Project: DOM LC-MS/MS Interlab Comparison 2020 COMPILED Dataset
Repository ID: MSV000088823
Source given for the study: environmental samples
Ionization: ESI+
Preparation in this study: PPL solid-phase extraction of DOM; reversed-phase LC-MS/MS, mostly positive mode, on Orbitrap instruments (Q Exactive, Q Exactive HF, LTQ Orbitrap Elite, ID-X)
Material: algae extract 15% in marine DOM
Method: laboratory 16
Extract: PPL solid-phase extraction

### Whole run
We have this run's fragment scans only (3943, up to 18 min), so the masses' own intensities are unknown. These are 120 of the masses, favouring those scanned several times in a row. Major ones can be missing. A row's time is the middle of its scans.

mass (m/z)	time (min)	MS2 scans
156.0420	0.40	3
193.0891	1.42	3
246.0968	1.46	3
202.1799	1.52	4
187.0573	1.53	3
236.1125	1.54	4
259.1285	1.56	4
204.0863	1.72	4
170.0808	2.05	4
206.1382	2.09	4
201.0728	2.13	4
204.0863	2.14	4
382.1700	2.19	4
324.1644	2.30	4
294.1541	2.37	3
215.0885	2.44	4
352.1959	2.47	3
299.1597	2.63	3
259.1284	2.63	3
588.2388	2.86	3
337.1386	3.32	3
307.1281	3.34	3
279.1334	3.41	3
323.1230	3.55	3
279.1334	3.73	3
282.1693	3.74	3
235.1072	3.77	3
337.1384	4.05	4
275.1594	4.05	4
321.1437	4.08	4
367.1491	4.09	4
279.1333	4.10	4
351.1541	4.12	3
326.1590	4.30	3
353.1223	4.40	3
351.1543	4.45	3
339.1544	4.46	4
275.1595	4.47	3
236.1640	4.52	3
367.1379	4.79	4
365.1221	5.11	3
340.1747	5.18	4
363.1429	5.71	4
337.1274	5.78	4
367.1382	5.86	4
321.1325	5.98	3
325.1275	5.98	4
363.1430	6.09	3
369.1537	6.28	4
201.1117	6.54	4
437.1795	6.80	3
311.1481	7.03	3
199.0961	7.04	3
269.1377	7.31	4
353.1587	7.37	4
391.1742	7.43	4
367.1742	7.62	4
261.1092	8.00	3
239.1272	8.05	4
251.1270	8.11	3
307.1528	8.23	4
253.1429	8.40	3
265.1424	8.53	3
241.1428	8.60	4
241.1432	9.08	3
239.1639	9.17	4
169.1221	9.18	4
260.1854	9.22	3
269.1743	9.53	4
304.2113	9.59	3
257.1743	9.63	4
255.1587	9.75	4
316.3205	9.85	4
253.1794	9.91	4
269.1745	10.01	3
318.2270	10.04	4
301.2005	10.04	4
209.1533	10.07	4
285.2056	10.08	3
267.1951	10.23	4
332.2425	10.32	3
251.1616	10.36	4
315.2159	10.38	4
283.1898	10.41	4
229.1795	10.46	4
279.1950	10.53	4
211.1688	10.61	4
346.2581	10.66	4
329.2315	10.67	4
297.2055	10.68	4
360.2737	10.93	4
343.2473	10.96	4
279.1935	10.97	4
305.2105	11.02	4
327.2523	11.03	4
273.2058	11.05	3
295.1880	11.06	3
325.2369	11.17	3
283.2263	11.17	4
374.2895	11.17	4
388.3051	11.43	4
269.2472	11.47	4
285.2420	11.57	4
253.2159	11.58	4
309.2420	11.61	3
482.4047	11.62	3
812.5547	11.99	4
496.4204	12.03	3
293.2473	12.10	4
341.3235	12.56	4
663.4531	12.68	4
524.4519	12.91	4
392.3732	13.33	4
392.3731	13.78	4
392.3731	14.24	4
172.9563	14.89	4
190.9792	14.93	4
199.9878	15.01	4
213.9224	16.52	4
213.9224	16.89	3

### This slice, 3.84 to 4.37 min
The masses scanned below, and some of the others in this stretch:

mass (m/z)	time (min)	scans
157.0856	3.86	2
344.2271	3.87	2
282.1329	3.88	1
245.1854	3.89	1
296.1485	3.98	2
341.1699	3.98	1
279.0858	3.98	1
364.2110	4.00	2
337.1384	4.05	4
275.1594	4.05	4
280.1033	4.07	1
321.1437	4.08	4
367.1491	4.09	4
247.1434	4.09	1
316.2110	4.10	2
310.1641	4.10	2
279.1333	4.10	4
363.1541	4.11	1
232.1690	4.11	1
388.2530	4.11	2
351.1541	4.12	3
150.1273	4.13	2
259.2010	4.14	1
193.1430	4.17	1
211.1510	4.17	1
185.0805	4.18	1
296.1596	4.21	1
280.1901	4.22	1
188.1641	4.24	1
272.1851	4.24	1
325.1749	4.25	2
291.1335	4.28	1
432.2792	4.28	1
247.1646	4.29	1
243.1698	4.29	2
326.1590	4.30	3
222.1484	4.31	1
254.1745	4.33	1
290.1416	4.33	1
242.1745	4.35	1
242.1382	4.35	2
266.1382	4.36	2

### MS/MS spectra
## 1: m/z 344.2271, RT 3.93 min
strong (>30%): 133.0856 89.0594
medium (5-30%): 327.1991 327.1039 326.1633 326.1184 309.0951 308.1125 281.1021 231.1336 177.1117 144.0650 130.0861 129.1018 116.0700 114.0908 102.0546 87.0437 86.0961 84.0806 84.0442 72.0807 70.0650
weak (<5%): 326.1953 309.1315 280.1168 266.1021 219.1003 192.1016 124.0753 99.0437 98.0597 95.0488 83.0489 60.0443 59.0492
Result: Composition C14H34NO8+; not identified further. (p = 1.00). Class: Organooxygen compounds.
Peak formulas, by exact mass: 177.1117 C8H17O4+; 133.0856 C6H13O3+; 89.0594 C4H9O2+; 87.0437 C4H7O2+; 59.0492 C3H7O+

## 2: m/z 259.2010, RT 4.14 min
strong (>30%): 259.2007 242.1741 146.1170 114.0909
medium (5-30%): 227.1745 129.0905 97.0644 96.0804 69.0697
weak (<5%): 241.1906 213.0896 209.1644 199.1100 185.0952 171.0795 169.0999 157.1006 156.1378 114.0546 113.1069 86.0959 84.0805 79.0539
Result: Likely formula C13H26N2O3 ([M+H]+, ion C13H27N2O3+). (p = 0.99). Class: Fatty Acyls.
Possible structures for C13H26N2O3 [M+H]+ (probability): methyl 6-(6-aminohexanoylamino)hexanoate, COC(=O)CCCCCNC(=O)CCCCCN (in silico): 14%; something else: 86%
Peak formulas, by exact mass: 259.2007 C13H27N2O3+ (precursor); 242.1741 C13H24NO3+ loss of NH3; 241.1906 C13H25N2O2+ loss of H2O; 227.1745 C12H23N2O2+ loss of CH4O; 146.1170 C7H16NO2+; 129.0905 C7H13O2+; 114.0909 C6H12NO+; 97.0644 C6H9O+; 96.0804 C6H10N+; 69.0697 C5H9+

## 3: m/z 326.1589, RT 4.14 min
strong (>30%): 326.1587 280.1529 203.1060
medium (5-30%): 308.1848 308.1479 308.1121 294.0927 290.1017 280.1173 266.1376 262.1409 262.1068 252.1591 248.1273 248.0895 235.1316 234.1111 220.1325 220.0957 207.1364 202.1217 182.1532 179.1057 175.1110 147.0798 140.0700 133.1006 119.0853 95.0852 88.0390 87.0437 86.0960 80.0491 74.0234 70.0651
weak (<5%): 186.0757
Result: Likely formula C16H23NO6 ([M+H]+, ion C16H24NO6+). (p = 0.94). Class: Carboxylic acids and derivatives.
Peak formulas, by exact mass: 326.1587 C16H24NO6+ (precursor); 308.1479 C16H22NO5+ loss of H2O; 280.1529 C15H22NO4+ loss of CH2O2; 280.1173 C14H18NO5+ loss of C2H6O; 266.1376 C14H20NO4+ loss of C2H4O2; 262.1068 C14H16NO4+; 252.1591 C14H22NO3+ loss of C2H2O3; 248.1273 C14H18NO3+ loss of C2H6O3; 235.1316 C14H19O3+ loss of C2H5NO3; 234.1111 C13H16NO3+ loss of C3H8O3; 220.1325 C13H18NO2+; 220.0957 C12H14NO3+; 203.1060 C13H15O2+; 202.1217 C13H16NO+; 186.0757 C8H12NO4+; 182.1532 C11H20NO+; 179.1057 C11H15O2+; 175.1110 C12H15O+; 147.0798 C10H11O+; 140.0700 C7H10NO2+; 133.1006 C10H13+; 119.0853 C9H11+; 95.0852 C7H11+; 88.0390 C3H6NO2+; 87.0437 C4H7O2+; 86.0960 C5H12N+; 80.0491 C5H6N+; 74.0234 C2H4NO2+; 70.0651 C4H8N+

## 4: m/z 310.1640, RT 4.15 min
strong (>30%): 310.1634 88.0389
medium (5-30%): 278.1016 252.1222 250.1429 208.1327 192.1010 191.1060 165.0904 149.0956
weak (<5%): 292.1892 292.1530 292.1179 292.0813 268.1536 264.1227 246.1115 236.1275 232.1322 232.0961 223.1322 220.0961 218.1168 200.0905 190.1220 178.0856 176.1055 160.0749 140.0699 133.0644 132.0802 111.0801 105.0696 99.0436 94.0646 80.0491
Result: Composition C16H24NO5+; not identified further. (p = 1.00).
Peak formulas, by exact mass: 310.1634 C16H24NO5+ (precursor); 292.1530 C16H22NO4+ loss of H2O; 268.1536 C14H22NO4+ loss of C2H2O; 264.1227 C14H18NO4+ loss of C2H6O; 252.1222 C13H18NO4+ loss of C3H6O; 250.1429 C14H20NO3+ loss of C2H4O2; 236.1275 C13H18NO3+ loss of C3H6O2; 232.1322 C14H18NO2+ loss of C2H6O3; 223.1322 C13H19O3+ loss of C3H5NO2; 220.0961 C12H14NO3+ loss of C4H10O2; 218.1168 C13H16NO2+ loss of C3H8O3; 208.1327 C12H18NO2+; 192.1010 C11H14NO2+; 191.1060 C12H15O2+; 190.1220 C12H16NO+; 178.0856 C10H12NO2+; 165.0904 C10H13O2+; 160.0749 C10H10NO+; 149.0956 C10H13O+; 140.0699 C7H10NO2+; 133.0644 C9H9O+; 132.0802 C9H10N+; 111.0801 C7H11O+; 105.0696 C8H9+; 94.0646 C6H8N+; 88.0389 C3H6NO2+; 80.0491 C5H6N+

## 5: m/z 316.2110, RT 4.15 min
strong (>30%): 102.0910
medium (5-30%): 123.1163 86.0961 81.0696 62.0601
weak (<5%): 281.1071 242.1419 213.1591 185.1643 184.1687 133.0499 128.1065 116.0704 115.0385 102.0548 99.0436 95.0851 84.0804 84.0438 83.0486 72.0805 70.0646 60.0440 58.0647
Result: Likely formula C16H29NO5 ([M+H]+, ion C16H30NO5+). (p = 0.96). Class: Fatty Acyls.
Possible structures for C16H29NO5 [M+H]+ (probability): COC(=O)CCC(=O)OCCN1C(C)(C)CC(O)CC1(C)C: 10%; CC1(C)CC(OC(=O)CCCC(=O)O)CC(C)(C)N1CCO (in silico): 4%; COC(=O)CCC(=O)OC1CC(C)(C)N(CCO)C(C)(C)C1 (in silico): 4%; something else: 82%
Peak formulas, by exact mass: 128.1065 C7H14NO+; 123.1163 C9H15+; 115.0385 C5H7O3+; 102.0910 C5H12NO+; 86.0961 C5H12N+; 81.0696 C6H9+; 72.0805 C4H10N+; 62.0601 C2H8NO+

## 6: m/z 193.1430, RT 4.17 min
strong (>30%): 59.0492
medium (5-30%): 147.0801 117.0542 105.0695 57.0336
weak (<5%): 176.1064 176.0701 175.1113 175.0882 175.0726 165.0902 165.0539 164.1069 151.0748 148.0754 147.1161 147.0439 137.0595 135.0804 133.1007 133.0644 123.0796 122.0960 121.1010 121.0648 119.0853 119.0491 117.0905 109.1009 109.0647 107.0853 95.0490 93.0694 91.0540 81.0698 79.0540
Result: Likely formula C9H20O4 ([M+H]+, ion C9H21O4+). (p = 0.96). Class: Organooxygen compounds.
Possible structures for C9H20O4 [M+H]+ (probability): 2-[2-(2-hydroxypropoxy)propoxy]propan-1-ol, CC(O)COC(C)COC(C)CO: 33%; 3-[3-(3-hydroxypropoxy)propoxy]propan-1-ol, OCCCOCCCOCCCO: 7%; something else: 60%
Peak formulas, by exact mass: 105.0695 C8H9+; 59.0492 C3H7O+; 57.0336 C3H5O+

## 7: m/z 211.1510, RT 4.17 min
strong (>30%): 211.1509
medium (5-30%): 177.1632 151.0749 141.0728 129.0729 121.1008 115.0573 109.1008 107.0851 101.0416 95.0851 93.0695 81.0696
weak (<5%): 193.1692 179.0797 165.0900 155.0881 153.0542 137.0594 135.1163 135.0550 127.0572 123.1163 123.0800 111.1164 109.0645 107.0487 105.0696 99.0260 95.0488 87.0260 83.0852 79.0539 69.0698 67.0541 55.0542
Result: Composition C13H23S+; not identified further. (p = 0.99).
Peak formulas, by exact mass: 211.1509 C13H23S+ (precursor); 177.1632 C13H21+ loss of H2S; 155.0881 C9H15S+ loss of C4H8; 141.0728 C8H13S+ loss of C5H10; 135.1163 C10H15+ loss of C3H8S; 129.0729 C7H13S+ loss of C6H10; 127.0572 C7H11S+ loss of C6H12; 123.1163 C9H15+ loss of C4H8S; 121.1008 C9H13+ loss of C4H10S; 115.0573 C6H11S+ loss of C7H12; 111.1164 C8H15+; 109.1008 C8H13+; 107.0851 C8H11+; 105.0696 C8H9+; 101.0416 C5H9S+; 99.0260 C5H7S+; 95.0851 C7H11+; 93.0695 C7H9+; 87.0260 C4H7S+; 83.0852 C6H11+; 81.0696 C6H9+; 79.0539 C6H7+; 69.0698 C5H9+; 67.0541 C5H7+; 55.0542 C4H7+

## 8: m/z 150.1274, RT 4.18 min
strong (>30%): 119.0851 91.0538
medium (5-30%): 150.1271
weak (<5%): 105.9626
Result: Composition C10H16N+; not identified further. (p = 1.00). Class: Benzene and substituted derivatives.
Peak formulas, by exact mass: 150.1271 C10H16N+ (precursor); 119.0851 C9H11+ loss of CH5N; 91.0538 C7H7+ loss of C3H9N

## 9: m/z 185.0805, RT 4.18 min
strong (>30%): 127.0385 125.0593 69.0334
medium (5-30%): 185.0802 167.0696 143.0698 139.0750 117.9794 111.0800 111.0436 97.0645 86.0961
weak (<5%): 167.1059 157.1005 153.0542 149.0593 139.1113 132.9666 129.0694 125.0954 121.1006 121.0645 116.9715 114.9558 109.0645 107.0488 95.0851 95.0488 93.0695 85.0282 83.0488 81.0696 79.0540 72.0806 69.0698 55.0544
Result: Likely formula C9H12O4 ([M+H]+, ion C9H13O4+). (p = 0.84).
Peak formulas, by exact mass: 185.0802 C9H13O4+ (precursor); 167.0696 C9H11O3+ loss of H2O; 143.0698 C7H11O3+ loss of C2H2O; 139.0750 C8H11O2+ loss of CH2O2; 127.0385 C6H7O3+ loss of C3H6O; 125.0593 C7H9O2+ loss of C2H4O2; 121.0645 C8H9O+ loss of CH2O2 + H2O; 111.0800 C7H11O+ loss of C2H2O3; 111.0436 C6H7O2+ loss of C3H6O2; 97.0645 C6H9O+ loss of C3H4O3; 79.0540 C6H7+; 69.0334 C4H5O+

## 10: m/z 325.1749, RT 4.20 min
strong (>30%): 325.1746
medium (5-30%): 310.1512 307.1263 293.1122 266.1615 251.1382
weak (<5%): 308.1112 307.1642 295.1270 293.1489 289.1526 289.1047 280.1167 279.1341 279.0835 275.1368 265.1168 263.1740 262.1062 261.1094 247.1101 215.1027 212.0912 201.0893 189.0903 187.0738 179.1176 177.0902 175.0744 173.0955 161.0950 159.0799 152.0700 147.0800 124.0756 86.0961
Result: Composition C16H25N2O5+; not identified further. Another ion of the same compound would help confirm this. (p = 0.90).
Peak formulas, by exact mass: 325.1746 C16H25N2O5+ (precursor); 310.1512 C15H22N2O5+•; 307.1642 C16H23N2O4+ loss of H2O; 293.1489 C15H21N2O4+ loss of CH4O; 280.1167 C14H18NO5+ loss of C2H7N; 279.1341 C14H19N2O4+ loss of C2H6O; 266.1615 C14H22N2O3+•; 265.1168 C13H17N2O4+ loss of C3H8O; 263.1740 C15H23N2O2+ loss of CH2O3; 262.1062 C14H16NO4+; 251.1382 C13H19N2O3+ loss of C3H6O2; 215.1027 C9H15N2O4+; 212.0912 C10H14NO4+; 189.0903 C12H13O2+; 179.1176 C10H15N2O+; 177.0902 C11H13O2+; 175.0744 C11H11O2+; 173.0955 C12H13O+; 161.0950 C11H13O+; 159.0799 C11H11O+; 152.0700 C8H10NO2+; 147.0800 C10H11O+; 124.0756 C7H10NO+; 86.0961 C5H12N+

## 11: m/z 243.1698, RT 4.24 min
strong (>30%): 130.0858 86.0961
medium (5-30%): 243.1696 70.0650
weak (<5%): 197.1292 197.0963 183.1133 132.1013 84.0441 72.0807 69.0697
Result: Likely formula C12H22N2O3 ([M+H]+, ion C12H23N2O3+). (p = 0.98). Class: Carboxylic acids and derivatives.
Peak formulas, by exact mass: 243.1696 C12H23N2O3+ (precursor); 130.0858 C6H12NO2+; 86.0961 C5H12N+; 70.0650 C4H8N+

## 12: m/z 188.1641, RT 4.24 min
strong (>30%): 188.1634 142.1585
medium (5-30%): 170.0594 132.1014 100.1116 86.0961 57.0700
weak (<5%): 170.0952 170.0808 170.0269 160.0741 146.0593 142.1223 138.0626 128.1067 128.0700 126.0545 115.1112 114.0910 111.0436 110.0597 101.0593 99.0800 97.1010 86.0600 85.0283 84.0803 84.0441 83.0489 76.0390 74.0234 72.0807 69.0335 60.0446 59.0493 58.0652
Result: Likely formula C10H21NO2 ([M+H]+, ion C10H22NO2+). (p = 0.98). Class: Carboxylic acids and derivatives.
Possible structures for C10H21NO2 [M+H]+ (probability): 2-(dibutylamino)acetic acid, CCCCN(CCCC)CC(=O)O: 32%; something else: 68%
Peak formulas, by exact mass: 188.1634 C10H22NO2+ (precursor); 142.1585 C9H20N+ loss of CH2O2; 132.1014 C6H14NO2+ loss of C4H8; 114.0910 C6H12NO+ loss of C4H10O; 101.0593 C5H9O2+ loss of C5H13N; 100.1116 C6H14N+ loss of C4H8O2; 86.0961 C5H12N+; 84.0803 C5H10N+; 84.0441 C4H6NO+; 83.0489 C5H7O+; 76.0390 C2H6NO2+; 74.0234 C2H4NO2+; 58.0652 C3H8N+; 57.0700 C4H9+

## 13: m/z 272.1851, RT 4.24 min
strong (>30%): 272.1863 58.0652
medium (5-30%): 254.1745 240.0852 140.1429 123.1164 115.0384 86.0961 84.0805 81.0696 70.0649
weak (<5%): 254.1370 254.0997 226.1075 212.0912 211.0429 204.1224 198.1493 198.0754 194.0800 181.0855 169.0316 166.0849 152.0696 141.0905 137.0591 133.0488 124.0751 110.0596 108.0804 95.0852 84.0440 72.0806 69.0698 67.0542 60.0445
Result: Likely formula C14H25NO4 ([M+H]+, ion C14H26NO4+). (p = 0.96).
Possible structures for C14H25NO4 [M+H]+ (probability): CC1(C)CC(OC(=O)CCCC(=O)O)CC(C)(C)N1: 20%; COC(=O)CCC(=O)OC1CC(C)(C)NC(C)(C)C1: 7%; something else: 73%
Peak formulas, by exact mass: 272.1863 C14H26NO4+ (precursor); 254.1745 C14H24NO3+ loss of H2O; 140.1429 C9H18N+; 123.1164 C9H15+; 115.0384 C5H7O3+; 86.0961 C5H12N+; 84.0805 C5H10N+; 81.0696 C6H9+; 70.0649 C4H8N+; 58.0652 C3H8N+

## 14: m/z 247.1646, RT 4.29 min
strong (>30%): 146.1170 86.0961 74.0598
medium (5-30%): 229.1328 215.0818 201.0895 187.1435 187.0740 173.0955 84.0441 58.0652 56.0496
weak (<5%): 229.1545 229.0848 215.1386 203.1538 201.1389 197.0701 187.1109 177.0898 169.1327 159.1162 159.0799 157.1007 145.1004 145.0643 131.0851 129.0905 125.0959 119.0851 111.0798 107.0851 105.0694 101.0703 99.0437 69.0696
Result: Likely formula C11H22N2O4 ([M+H]+, ion C11H23N2O4+). (p = 0.96). Class: Carboxylic acids and derivatives.
Possible structures for C11H22N2O4 [M+H]+ (probability): COC(=O)C(CC(C)C)NC(=O)C(N)C(C)O (in silico): 10%; CCC(C)C(NC(=O)C(N)C(C)O)C(=O)OC (in silico): 3%; something else: 87%
Peak formulas, by exact mass: 229.1545 C11H21N2O3+ loss of H2O; 187.1435 C9H19N2O2+ loss of C2H4O2; 146.1170 C7H16NO2+; 86.0961 C5H12N+; 84.0441 C4H6NO+; 74.0598 C3H8NO+; 58.0652 C3H8N+; 56.0496 C3H6N+

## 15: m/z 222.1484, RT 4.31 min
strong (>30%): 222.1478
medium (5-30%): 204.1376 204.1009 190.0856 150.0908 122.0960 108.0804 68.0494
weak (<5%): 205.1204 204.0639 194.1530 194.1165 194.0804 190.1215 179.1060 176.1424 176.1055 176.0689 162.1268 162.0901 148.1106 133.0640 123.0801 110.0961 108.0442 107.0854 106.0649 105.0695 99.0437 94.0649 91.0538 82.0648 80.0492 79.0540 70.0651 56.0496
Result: Composition C13H20NO2+; not identified further. (p = 0.99).
Peak formulas, by exact mass: 222.1478 C13H20NO2+ (precursor); 204.1376 C13H18NO+ loss of H2O; 194.1530 C12H20NO+ loss of CO; 194.1165 C11H16NO2+ loss of C2H4; 190.1215 C12H16NO+ loss of CH4O; 179.1060 C11H15O2+ loss of C2H5N; 176.1424 C12H18N+ loss of CH2O2; 162.1268 C11H16N+ loss of C2H4O2; 162.0901 C10H12NO+ loss of C3H8O; 150.0908 C9H12NO+ loss of C4H8O; 133.0640 C9H9O+ loss of C4H11NO; 123.0801 C8H11O+ loss of C5H9NO; 122.0960 C8H12N+; 110.0961 C7H12N+; 108.0804 C7H10N+; 108.0442 C6H6NO+; 107.0854 C8H11+; 106.0649 C7H8N+; 105.0695 C8H9+; 99.0437 C5H7O2+; 94.0649 C6H8N+; 91.0538 C7H7+; 82.0648 C5H8N+; 80.0492 C5H6N+; 79.0540 C6H7+; 70.0651 C4H8N+; 68.0494 C4H6N+; 56.0496 C3H6N+

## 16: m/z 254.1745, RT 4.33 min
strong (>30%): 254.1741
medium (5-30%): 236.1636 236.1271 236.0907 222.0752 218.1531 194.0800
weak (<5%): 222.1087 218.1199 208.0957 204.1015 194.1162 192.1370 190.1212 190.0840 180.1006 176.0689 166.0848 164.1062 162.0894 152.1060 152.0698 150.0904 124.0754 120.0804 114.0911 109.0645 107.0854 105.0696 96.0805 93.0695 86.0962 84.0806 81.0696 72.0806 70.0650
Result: Composition C14H24NO3+; not identified further. (p = 0.99).
Peak formulas, by exact mass: 254.1741 C14H24NO3+ (precursor); 236.1636 C14H22NO2+ loss of H2O; 218.1531 C14H20NO+ loss of 2 H2O; 194.1162 C11H16NO2+ loss of C3H8O; 192.1370 C12H18NO+ loss of C2H6O2; 190.1212 C12H16NO+; 180.1006 C10H14NO2+ loss of C4H10O; 164.1062 C10H14NO+ loss of C4H10O2; 152.1060 C9H14NO+; 152.0698 C8H10NO2+; 150.0904 C9H12NO+; 124.0754 C7H10NO+; 120.0804 C8H10N+; 114.0911 C6H12NO+; 109.0645 C7H9O+; 107.0854 C8H11+; 105.0696 C8H9+; 96.0805 C6H10N+; 93.0695 C7H9+; 86.0962 C5H12N+; 84.0806 C5H10N+; 81.0696 C6H9+; 72.0806 C4H10N+; 70.0650 C4H8N+

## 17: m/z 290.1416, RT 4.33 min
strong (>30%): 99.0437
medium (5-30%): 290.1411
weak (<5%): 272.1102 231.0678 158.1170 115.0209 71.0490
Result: Composition C13H24NO4S+; not identified further. (p = 0.95).
Peak formulas, by exact mass: 290.1411 C13H24NO4S+ (precursor); 231.0678 C10H15O4S+ loss of C3H9N; 99.0437 C5H7O2+

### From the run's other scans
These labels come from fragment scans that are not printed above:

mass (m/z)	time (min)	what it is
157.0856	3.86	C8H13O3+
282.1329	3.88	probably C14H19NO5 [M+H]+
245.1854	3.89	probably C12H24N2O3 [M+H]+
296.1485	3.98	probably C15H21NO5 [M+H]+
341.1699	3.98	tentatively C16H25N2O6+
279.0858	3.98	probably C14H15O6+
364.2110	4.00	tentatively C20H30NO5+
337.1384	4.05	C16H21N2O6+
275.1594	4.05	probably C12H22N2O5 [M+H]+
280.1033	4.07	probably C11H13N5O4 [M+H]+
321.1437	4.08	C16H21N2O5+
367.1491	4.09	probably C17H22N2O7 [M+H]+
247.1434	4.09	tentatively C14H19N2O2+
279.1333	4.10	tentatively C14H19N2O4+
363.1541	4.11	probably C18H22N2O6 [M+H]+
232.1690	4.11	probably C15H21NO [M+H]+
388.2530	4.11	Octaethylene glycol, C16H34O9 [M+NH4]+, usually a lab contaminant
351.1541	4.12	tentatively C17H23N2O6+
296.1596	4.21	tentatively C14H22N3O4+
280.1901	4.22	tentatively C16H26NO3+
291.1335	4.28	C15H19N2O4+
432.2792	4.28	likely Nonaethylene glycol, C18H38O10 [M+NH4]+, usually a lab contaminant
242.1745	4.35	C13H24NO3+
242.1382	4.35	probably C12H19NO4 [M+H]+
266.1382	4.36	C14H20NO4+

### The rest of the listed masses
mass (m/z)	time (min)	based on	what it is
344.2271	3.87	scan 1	C14H34NO8+, in a PEG-type series, so probably a contaminant
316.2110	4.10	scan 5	probably C16H29NO5 [M+H]+
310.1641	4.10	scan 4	C16H24NO5+
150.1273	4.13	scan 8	C10H16N+
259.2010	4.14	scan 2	probably C13H26N2O3 [M+H]+
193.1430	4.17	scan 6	probably C9H20O4 [M+H]+
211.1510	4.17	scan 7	C13H23S+
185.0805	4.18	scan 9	probably C9H12O4 [M+H]+
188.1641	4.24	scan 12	probably C10H21NO2 [M+H]+
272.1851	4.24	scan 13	probably C14H25NO4 [M+H]+
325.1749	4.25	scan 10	probably C16H25N2O5+
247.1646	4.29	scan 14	probably C11H22N2O4 [M+H]+
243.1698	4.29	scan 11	probably C12H22N2O3 [M+H]+
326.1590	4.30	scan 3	probably C16H23NO6 [M+H]+
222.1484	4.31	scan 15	C13H20NO2+
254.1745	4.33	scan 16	C14H24NO3+
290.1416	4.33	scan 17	C13H24NO4S+